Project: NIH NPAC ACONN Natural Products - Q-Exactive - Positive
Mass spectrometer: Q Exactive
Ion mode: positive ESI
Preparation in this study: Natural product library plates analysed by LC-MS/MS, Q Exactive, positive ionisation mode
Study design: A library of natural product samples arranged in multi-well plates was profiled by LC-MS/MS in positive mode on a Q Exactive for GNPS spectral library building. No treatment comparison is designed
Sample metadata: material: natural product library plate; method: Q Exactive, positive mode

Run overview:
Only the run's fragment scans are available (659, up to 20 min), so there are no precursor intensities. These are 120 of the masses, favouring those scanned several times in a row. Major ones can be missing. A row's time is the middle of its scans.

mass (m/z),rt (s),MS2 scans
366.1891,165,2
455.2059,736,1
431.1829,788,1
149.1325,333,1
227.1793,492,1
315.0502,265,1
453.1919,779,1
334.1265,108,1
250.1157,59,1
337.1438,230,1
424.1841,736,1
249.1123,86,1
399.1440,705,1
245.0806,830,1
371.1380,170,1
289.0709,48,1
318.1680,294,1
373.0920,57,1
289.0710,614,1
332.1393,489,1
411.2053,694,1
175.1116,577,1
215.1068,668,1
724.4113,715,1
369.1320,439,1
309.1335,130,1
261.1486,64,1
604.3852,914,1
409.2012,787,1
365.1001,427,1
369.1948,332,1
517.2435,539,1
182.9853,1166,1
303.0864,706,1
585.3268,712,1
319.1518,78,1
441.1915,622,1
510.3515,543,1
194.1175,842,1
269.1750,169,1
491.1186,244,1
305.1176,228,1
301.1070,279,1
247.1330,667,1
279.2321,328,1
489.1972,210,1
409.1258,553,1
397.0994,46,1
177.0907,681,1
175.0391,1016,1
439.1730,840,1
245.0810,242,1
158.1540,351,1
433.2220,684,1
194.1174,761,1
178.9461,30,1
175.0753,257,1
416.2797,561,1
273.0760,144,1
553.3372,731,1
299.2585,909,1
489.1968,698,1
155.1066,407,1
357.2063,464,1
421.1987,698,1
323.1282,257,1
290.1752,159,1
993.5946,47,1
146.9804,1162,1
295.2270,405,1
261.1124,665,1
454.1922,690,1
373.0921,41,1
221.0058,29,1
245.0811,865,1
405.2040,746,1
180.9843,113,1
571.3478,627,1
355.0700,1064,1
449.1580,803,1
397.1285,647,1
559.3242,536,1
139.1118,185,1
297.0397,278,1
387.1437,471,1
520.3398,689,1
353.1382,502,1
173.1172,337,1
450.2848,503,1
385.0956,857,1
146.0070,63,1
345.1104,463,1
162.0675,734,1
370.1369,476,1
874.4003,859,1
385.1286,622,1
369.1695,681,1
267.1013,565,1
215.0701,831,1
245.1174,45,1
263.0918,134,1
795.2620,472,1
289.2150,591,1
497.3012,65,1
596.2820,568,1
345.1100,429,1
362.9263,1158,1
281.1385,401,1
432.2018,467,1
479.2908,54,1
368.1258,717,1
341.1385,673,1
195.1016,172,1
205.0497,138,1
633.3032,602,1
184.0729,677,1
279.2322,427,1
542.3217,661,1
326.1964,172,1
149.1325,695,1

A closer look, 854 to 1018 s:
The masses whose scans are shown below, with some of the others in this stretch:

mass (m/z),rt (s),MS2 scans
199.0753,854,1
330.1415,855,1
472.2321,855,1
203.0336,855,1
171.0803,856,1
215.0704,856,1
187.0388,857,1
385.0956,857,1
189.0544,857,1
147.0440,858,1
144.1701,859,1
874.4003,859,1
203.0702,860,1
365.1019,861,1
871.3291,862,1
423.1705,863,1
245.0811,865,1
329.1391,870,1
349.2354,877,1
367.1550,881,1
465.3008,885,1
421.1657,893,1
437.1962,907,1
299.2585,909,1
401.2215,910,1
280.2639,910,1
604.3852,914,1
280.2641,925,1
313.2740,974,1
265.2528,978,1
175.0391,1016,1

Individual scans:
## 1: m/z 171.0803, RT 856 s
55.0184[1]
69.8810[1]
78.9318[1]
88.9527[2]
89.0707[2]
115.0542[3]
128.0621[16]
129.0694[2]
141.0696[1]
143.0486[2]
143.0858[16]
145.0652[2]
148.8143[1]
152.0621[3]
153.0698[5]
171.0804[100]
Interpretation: Composition C12H11O+; not identified further. Estimated probability 1.00.
Annotated peaks: 55.0184 C3H3O+ loss of C9H8; 115.0542 C9H7+ loss of C3H4O; 128.0621 C10H8+•; 129.0694 C10H9+ loss of C2H2O; 141.0696 C11H9+ loss of CH2O; 143.0486 C10H7O+ loss of C2H4; 143.0858 C11H11+ loss of CO; 145.0652 C10H9O+ loss of C2H2; 152.0621 C12H8+•; 153.0698 C12H9+ loss of H2O; 171.0804 precursor

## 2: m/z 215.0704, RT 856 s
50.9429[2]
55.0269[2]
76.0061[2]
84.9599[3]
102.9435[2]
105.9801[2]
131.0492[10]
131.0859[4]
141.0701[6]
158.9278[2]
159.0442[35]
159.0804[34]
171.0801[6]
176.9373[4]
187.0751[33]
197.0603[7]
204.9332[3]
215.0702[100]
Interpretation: Best ion formula, uncertain: C13H11O3+. Estimated probability 0.70.
Annotated peaks: 131.0492 C9H7O+ loss of C4H4O2; 131.0859 C10H11+ loss of C3O3; 141.0701 C11H9+ loss of C2H2O3; 159.0442 C10H7O2+ loss of C3H4O; 159.0804 C11H11O+ loss of C2O2; 171.0801 C12H11O+ loss of CO2; 187.0751 C12H11O2+ loss of CO; 197.0603 C13H9O2+ loss of H2O; 215.0702 precursor

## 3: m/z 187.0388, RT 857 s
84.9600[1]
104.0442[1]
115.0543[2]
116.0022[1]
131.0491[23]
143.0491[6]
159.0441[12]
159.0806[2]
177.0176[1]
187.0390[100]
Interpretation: Composition C11H7O3+; not identified further. Estimated probability 0.99. Likely class: Coumarins and derivatives.
Annotated peaks: 115.0543 C9H7+ loss of C2O3; 131.0491 C9H7O+ loss of C2O2; 143.0491 C10H7O+ loss of CO2; 159.0441 C10H7O2+ loss of CO; 187.0390 precursor

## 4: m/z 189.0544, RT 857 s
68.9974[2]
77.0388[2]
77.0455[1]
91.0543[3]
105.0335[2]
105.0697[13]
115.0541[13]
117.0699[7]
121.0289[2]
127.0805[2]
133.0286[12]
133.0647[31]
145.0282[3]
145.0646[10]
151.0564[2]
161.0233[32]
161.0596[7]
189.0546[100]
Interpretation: Composition C11H9O3+; not identified further. Estimated probability 0.98.
Annotated peaks: 68.9974 C3HO2+ loss of C8H8O; 77.0388 C6H5+ loss of C5H4O3; 91.0543 C7H7+ loss of C4H2O3; 105.0335 C7H5O+ loss of C4H4O2; 105.0697 C8H9+ loss of C3O3; 115.0541 C9H7+ loss of C2H2O3; 117.0699 C9H9+ loss of C2O3; 121.0289 C7H5O2+ loss of C4H4O; 133.0286 C8H5O2+ loss of C3H4O; 133.0647 C9H9O+ loss of C2O2; 145.0282 C9H5O2+ loss of C2H4O; 145.0646 C10H9O+ loss of CO2; 161.0233 C9H5O3+ loss of C2H4; 161.0596 C10H9O2+ loss of CO; 189.0546 precursor

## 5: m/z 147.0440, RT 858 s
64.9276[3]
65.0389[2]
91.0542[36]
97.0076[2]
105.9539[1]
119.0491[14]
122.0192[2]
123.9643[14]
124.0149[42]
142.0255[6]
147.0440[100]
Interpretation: Composition C9H7O2+; not identified further.

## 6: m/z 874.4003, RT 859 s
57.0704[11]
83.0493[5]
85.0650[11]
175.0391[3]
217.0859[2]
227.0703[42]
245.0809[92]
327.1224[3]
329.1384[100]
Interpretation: Composition C48H60NO14+; not identified further. Estimated probability 1.00. Likely class: Coumarins and derivatives.
Annotated peaks: 57.0704 C4H9+; 83.0493 C5H7O+; 85.0650 C5H9O+; 227.0703 C14H11O3+; 245.0809 C14H13O4+; 329.1384 C19H21O5+

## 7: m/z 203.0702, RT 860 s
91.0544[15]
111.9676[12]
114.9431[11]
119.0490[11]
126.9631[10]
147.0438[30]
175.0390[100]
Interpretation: Composition C12H11O3+; not identified further. Estimated probability 1.00. Likely class: Coumarins and derivatives.
Annotated peaks: 91.0544 C7H7+ loss of C5H4O3; 119.0490 C8H7O+ loss of C4H4O2; 147.0438 C9H7O2+ loss of C3H4O; 175.0390 C10H7O3+ loss of C2H4

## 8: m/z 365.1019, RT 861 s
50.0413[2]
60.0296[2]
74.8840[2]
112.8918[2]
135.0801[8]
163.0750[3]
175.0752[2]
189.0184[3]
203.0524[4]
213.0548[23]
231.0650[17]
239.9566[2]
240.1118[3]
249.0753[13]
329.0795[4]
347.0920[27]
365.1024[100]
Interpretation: Composition C21H17O6+; not identified further. Estimated probability 0.98.
Annotated peaks: 135.0801 C9H11O+; 163.0750 C10H11O2+; 175.0752 C11H11O2+ loss of C10H6O4; 213.0548 C13H9O3+ loss of C8H8O3; 231.0650 C13H11O4+ loss of C8H6O2; 249.0753 C13H13O5+ loss of C8H4O; 347.0920 C21H15O5+ loss of H2O; 365.1024 precursor

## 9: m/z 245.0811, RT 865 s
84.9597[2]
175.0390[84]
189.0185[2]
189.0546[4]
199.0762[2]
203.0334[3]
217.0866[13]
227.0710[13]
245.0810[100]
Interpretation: Composition C14H13O4+; not identified further. Estimated probability 1.00. Likely class: Coumarins and derivatives.
Annotated peaks: 175.0390 C10H7O3+ loss of C4H6O; 189.0546 C11H9O3+ loss of C3H4O; 203.0334 C11H7O4+ loss of C3H6; 217.0866 C13H13O3+ loss of CO; 227.0710 C14H11O3+ loss of H2O; 245.0810 precursor

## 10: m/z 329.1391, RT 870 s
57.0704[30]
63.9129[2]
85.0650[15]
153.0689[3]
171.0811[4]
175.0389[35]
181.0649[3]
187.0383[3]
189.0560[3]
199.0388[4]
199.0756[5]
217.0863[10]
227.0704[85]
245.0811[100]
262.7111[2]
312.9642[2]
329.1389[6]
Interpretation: Composition C19H21O5+; not identified further. Estimated probability 1.00. Likely class: Coumarins and derivatives.
Annotated peaks: 57.0704 C4H9+; 85.0650 C5H9O+; 171.0811 C12H11O+ loss of C7H10O4; 175.0389 C10H7O3+ loss of C9H14O2; 199.0756 C13H11O2+ loss of C6H10O3; 217.0863 C13H13O3+ loss of C6H8O2; 227.0704 C14H11O3+ loss of C5H10O2; 245.0811 C14H13O4+ loss of C5H8O; 329.1389 precursor
Candidates for C19H22O6 [M+H-H2O]+, with the chance of each: CC(C)CC(=O)OC1C(O)c2c(ccc3ccc(=O)oc23)OC1(C)C: 0.13; something else: 0.87

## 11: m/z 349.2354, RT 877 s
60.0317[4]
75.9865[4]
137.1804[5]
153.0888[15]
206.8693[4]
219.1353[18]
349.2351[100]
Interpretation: Best ion formula, uncertain: C19H34NaO4+. Estimated probability 0.66.
Annotated peaks: 153.0888 C7H14NaO2+ loss of C12H20O2; 219.1353 C12H20NaO2+ loss of C7H14O2; 349.2351 precursor
Candidates for C19H34O4 [M+Na]+, with the chance of each: CCC(C)(C)CC(=O)OC1CCC(OC(=O)CC(C)(C)C)CC1: 0.11; something else: 0.89

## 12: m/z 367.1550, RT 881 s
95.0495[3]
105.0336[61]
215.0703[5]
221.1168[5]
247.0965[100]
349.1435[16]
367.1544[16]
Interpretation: Ion C22H23O5+, likely [M+H]+ of C22H22O5; structure open. Estimated probability 0.99.
Annotated peaks: 105.0336 C7H5O+; 215.0703 C13H11O3+ loss of C9H12O2; 221.1168 C13H17O3+ loss of C9H6O2; 247.0965 C14H15O4+ loss of C8H8O; 349.1435 C22H21O4+ loss of H2O; 367.1544 precursor
Candidates for C22H22O5 [M+H]+, with the chance of each: COc1cc2c(c(OC)c1C(=O)CC(=O)c1ccccc1)C=CC(C)(C)O2: 0.07; COc1cc(C(=O)CC(=O)c2ccccc2)c(OC)c2c1OC(C)(C)C=C2: 0.06; something else: 0.87

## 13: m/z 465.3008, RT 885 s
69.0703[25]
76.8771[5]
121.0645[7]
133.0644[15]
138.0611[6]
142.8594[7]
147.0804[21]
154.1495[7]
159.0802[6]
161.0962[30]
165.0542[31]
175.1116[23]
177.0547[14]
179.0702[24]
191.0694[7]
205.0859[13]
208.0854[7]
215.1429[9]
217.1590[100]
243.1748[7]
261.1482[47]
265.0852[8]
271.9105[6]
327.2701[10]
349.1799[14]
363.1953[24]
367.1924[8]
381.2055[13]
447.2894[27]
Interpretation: Best ion formula, uncertain: C30H41O4+. Estimated probability 0.85.
Annotated peaks: 69.0703 C5H9+; 121.0645 C8H9O+; 133.0644 C9H9O+; 147.0804 C10H11O+; 159.0802 C11H11O+; 161.0962 C11H13O+; 165.0542 C9H9O3+; 175.1116 C12H15O+; 177.0547 C10H9O3+; 179.0702 C10H11O3+; 191.0694 C11H11O3+; 205.0859 C12H13O3+; 215.1429 C15H19O+; 217.1590 C15H21O+; 243.1748 C17H23O+; 261.1482 C16H21O3+; 265.0852 C17H13O3+; 349.1799 C23H25O3+ loss of C7H16O; 363.1953 C24H27O3+ loss of C6H14O; 381.2055 C24H29O4+ loss of C6H12; 447.2894 C30H39O3+ loss of H2O

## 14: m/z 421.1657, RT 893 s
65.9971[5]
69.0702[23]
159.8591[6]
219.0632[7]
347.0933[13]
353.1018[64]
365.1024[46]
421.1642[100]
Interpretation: Composition C25H25O6+; not identified further. Estimated probability 0.90.
Annotated peaks: 69.0702 C5H9+; 353.1018 C20H17O6+ loss of C5H8; 365.1024 C21H17O6+ loss of C4H8; 421.1642 precursor
Candidates for C25H24O6 [M+H]+, with the chance of each: CC(C)=CCc1cc(-c2cc(=O)c3c(O)cc4c(c3o2)C=CC(C)(C)O4)cc(O)c1O: 0.22; Isoauriculatin, CC(C)=CCOc1ccc(-c2coc3cc4c(c(O)c3c2=O)C=CC(C)(C)O4)c(O)c1: 0.07; something else: 0.71

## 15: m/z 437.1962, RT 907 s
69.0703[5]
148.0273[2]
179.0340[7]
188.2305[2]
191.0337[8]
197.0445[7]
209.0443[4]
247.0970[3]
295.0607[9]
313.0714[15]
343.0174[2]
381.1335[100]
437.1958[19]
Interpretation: Best ion formula, uncertain: C26H29O6+. Estimated probability 0.88. Likely class: Isoflavonoids.
Annotated peaks: 69.0703 C5H9+; 179.0340 C9H7O4+; 191.0337 C10H7O4+; 197.0445 C9H9O5+; 295.0607 C17H11O5+ loss of C9H18O; 313.0714 C17H13O6+ loss of C9H16; 381.1335 C22H21O6+ loss of C4H8; 437.1958 precursor

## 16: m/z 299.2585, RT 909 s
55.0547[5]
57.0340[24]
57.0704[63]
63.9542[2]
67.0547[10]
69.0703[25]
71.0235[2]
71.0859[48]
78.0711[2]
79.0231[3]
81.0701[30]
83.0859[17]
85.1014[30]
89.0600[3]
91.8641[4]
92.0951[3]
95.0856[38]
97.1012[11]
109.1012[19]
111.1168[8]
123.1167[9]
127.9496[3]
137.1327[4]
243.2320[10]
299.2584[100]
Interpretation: Composition C18H35O3+; not identified further. Estimated probability 1.00. Likely class: Glycerolipids.
Annotated peaks: 55.0547 C4H7+; 57.0340 C3H5O+; 57.0704 C4H9+; 67.0547 C5H7+; 69.0703 C5H9+; 71.0859 C5H11+; 81.0701 C6H9+; 83.0859 C6H11+; 85.1014 C6H13+; 95.0856 C7H11+; 97.1012 C7H13+; 109.1012 C8H13+ loss of C10H22O3; 111.1168 C8H15+ loss of C10H20O3; 123.1167 C9H15+ loss of C9H20O3; 137.1327 C10H17+ loss of C8H18O3; 243.2320 C15H31O2+ loss of C3H4O; 299.2584 precursor

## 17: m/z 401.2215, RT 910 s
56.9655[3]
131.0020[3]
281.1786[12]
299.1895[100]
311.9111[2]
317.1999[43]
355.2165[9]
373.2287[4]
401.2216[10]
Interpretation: Ranked ion formulas (unconfirmed): C18H33N4O4S+, score 0.57. Top candidate: [M+H]+ of C18H32N4O4S. If C18H33N4O4S+: peaks explained: 355.2165 C17H31N4O2S+, 317.1999 C14H29N4O2S+, 299.1895 C14H27N4OS+.

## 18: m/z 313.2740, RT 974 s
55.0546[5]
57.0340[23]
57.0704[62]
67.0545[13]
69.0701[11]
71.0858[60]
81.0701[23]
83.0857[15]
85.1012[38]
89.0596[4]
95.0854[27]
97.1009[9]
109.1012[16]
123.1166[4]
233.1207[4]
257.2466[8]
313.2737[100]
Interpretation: Composition C19H37O3+; not identified further. Estimated probability 1.00. Likely class: Glycerolipids.
Annotated peaks: 55.0546 C4H7+; 57.0340 C3H5O+; 57.0704 C4H9+; 67.0545 C5H7+; 69.0701 C5H9+; 71.0858 C5H11+; 81.0701 C6H9+; 83.0857 C6H11+; 85.1012 C6H13+; 95.0854 C7H11+; 97.1009 C7H13+; 109.1012 C8H13+; 123.1166 C9H15+ loss of C10H22O3; 257.2466 C16H33O2+ loss of C3H4O; 313.2737 precursor

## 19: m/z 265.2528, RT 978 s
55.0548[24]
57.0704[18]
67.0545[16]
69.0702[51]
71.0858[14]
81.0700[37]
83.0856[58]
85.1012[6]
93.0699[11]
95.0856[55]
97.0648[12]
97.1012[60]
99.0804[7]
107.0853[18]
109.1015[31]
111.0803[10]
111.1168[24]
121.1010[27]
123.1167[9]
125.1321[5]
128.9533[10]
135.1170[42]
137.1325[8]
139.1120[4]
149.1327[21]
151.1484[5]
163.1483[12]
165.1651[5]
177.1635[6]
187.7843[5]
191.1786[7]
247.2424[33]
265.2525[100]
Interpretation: Composition C18H33O+; not identified further. Estimated probability 1.00. Likely class: Fatty Acyls.
Annotated peaks: 55.0548 C4H7+; 57.0704 C4H9+; 67.0545 C5H7+ loss of C13H26O; 69.0702 C5H9+ loss of C13H24O; 71.0858 C5H11+ loss of C13H22O; 81.0700 C6H9+ loss of C12H24O; 83.0856 C6H11+ loss of C12H22O; 85.1012 C6H13+ loss of C12H20O; 93.0699 C7H9+ loss of C11H24O; 95.0856 C7H11+ loss of C11H22O; 97.0648 C6H9O+ loss of C12H24; 97.1012 C7H13+ loss of C11H20O; 99.0804 C6H11O+ loss of C12H22; 107.0853 C8H11+ loss of C10H22O; 109.1015 C8H13+ loss of C10H20O; 111.0803 C7H11O+ loss of C11H22; 111.1168 C8H15+ loss of C10H18O; 121.1010 C9H13+ loss of C9H20O; 123.1167 C9H15+ loss of C9H18O; 125.1321 C9H17+ loss of C9H16O; 135.1170 C10H15+ loss of C8H18O; 137.1325 C10H17+ loss of C8H16O; 139.1120 C9H15O+ loss of C9H18; 149.1327 C11H17+ loss of C7H16O; 151.1484 C11H19+ loss of C7H14O; 163.1483 C12H19+ loss of C6H14O; 177.1635 C13H21+ loss of C5H12O; 191.1786 C14H23+ loss of C4H10O; 247.2424 C18H31+ loss of H2O; 265.2525 precursor

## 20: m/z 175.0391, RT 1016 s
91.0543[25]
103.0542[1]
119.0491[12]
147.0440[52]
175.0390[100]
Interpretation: Composition C10H7O3+; not identified further. Estimated probability 1.00.
Annotated peaks: 91.0543 C7H7+ loss of C3O3; 119.0491 C8H7O+ loss of C2O2; 147.0440 C9H7O2+ loss of CO; 175.0390 precursor

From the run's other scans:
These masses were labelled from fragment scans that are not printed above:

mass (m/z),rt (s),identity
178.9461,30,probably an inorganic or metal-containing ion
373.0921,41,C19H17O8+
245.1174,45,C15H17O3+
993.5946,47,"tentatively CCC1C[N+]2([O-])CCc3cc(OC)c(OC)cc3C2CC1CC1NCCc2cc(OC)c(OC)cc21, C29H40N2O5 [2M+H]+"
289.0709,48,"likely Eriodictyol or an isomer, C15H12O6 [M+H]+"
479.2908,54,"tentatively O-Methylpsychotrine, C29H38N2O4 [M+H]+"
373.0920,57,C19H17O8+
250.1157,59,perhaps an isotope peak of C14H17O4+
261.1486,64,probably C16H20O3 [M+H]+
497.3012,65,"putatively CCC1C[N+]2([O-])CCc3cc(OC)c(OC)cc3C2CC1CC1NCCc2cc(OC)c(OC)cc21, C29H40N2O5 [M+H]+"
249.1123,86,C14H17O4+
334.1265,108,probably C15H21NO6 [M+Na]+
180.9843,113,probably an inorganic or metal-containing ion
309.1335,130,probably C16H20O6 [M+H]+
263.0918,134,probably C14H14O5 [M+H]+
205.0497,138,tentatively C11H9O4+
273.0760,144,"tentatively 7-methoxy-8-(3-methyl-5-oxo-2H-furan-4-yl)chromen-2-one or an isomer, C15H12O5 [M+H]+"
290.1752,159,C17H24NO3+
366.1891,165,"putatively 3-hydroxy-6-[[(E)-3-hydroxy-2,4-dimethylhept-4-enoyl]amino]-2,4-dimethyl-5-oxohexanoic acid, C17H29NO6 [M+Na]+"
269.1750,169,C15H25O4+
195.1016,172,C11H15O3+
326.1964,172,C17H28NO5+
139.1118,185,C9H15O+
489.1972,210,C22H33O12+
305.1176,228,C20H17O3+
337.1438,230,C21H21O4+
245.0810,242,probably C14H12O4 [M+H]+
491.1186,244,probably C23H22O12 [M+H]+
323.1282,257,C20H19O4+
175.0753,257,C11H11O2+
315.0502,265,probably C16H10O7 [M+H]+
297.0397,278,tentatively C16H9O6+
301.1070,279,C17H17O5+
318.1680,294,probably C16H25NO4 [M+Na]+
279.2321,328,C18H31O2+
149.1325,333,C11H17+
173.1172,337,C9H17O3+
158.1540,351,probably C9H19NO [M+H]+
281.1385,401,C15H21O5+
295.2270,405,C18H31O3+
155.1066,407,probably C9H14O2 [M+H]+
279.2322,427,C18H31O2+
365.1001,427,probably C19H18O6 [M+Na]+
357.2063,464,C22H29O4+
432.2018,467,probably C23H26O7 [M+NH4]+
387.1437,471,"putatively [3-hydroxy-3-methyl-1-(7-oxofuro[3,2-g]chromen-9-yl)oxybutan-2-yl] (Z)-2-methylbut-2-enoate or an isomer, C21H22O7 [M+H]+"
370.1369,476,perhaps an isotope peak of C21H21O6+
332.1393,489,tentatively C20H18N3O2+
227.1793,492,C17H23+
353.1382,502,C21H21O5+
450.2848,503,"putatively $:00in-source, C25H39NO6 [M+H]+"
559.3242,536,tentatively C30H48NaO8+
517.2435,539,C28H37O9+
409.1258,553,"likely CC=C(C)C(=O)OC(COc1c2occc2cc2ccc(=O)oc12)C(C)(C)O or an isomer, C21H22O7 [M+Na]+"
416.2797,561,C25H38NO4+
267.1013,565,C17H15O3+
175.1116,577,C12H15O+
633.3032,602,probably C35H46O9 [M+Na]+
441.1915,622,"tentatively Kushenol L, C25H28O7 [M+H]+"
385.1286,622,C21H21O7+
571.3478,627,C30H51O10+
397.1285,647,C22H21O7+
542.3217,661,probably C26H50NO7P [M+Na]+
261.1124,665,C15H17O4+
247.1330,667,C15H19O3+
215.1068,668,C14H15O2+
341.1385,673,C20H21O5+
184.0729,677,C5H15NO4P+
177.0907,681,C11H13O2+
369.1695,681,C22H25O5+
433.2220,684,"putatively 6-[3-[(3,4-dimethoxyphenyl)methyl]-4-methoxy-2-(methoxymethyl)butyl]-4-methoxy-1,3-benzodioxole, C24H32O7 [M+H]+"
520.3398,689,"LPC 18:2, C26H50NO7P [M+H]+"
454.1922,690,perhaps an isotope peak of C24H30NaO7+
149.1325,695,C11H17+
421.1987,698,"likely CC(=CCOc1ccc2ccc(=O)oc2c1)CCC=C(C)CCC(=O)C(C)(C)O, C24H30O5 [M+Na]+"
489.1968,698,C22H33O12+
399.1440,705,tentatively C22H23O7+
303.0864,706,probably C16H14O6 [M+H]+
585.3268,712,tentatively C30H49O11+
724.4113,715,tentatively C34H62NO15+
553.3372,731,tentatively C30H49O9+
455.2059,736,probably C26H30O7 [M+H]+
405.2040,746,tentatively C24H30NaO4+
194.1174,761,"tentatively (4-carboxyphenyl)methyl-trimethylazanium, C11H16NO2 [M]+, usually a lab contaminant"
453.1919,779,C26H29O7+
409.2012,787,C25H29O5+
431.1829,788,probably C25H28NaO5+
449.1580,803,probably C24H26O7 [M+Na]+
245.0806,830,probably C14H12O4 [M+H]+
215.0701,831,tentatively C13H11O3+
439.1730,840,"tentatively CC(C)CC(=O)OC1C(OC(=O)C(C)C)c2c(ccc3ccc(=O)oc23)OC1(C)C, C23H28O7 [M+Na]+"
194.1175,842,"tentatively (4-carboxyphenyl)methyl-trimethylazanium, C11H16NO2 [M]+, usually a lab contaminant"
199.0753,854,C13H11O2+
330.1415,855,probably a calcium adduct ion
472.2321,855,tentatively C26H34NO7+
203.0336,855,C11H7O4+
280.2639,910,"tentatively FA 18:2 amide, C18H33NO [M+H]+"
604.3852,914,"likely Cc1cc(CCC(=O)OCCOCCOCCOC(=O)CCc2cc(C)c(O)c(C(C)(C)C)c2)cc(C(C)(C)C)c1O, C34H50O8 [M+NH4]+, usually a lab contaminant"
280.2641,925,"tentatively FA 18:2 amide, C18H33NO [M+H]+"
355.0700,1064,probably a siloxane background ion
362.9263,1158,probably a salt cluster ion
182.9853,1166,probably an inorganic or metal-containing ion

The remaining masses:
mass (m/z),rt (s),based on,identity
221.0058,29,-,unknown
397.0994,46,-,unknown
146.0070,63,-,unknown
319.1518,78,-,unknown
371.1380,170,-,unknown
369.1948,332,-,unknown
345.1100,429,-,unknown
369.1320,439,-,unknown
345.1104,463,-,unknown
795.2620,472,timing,probably [2M+Na]+ of the molecule that gives 387.1437 (C21H22O7)
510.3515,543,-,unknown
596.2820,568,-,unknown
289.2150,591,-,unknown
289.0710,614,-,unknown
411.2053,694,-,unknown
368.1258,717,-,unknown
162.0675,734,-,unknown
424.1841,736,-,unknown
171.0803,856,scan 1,C12H11O+
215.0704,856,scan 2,tentatively C13H11O3+
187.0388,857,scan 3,C11H7O3+
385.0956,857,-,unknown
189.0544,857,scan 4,C11H9O3+
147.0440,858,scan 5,probably C9H7O2+
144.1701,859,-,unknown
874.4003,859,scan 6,C48H60NO14+
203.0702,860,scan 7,C12H11O3+
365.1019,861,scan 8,C21H17O6+
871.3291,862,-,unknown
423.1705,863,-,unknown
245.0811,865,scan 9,C14H13O4+
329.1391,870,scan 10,C19H21O5+
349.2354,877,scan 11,tentatively C19H34NaO4+
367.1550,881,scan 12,probably C22H22O5 [M+H]+
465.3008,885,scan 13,tentatively C30H41O4+
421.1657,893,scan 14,C25H25O6+
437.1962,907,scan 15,tentatively C26H29O6+
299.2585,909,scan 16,C18H35O3+
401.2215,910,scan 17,unknown
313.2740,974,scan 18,C19H37O3+
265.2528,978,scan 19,C18H33O+
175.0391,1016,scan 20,C10H7O3+
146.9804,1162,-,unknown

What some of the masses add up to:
- At 471 s, 2 masses probably come from one molecule, putatively [3-hydroxy-3-methyl-1-(7-oxofuro[3,2-g]chromen-9-yl)oxybutan-2-yl] (Z)-2-methylbut-2-enoate or an isomer (C21H22O7): 387.1437 [M+H]+ and 795.2620 [2M+Na]+.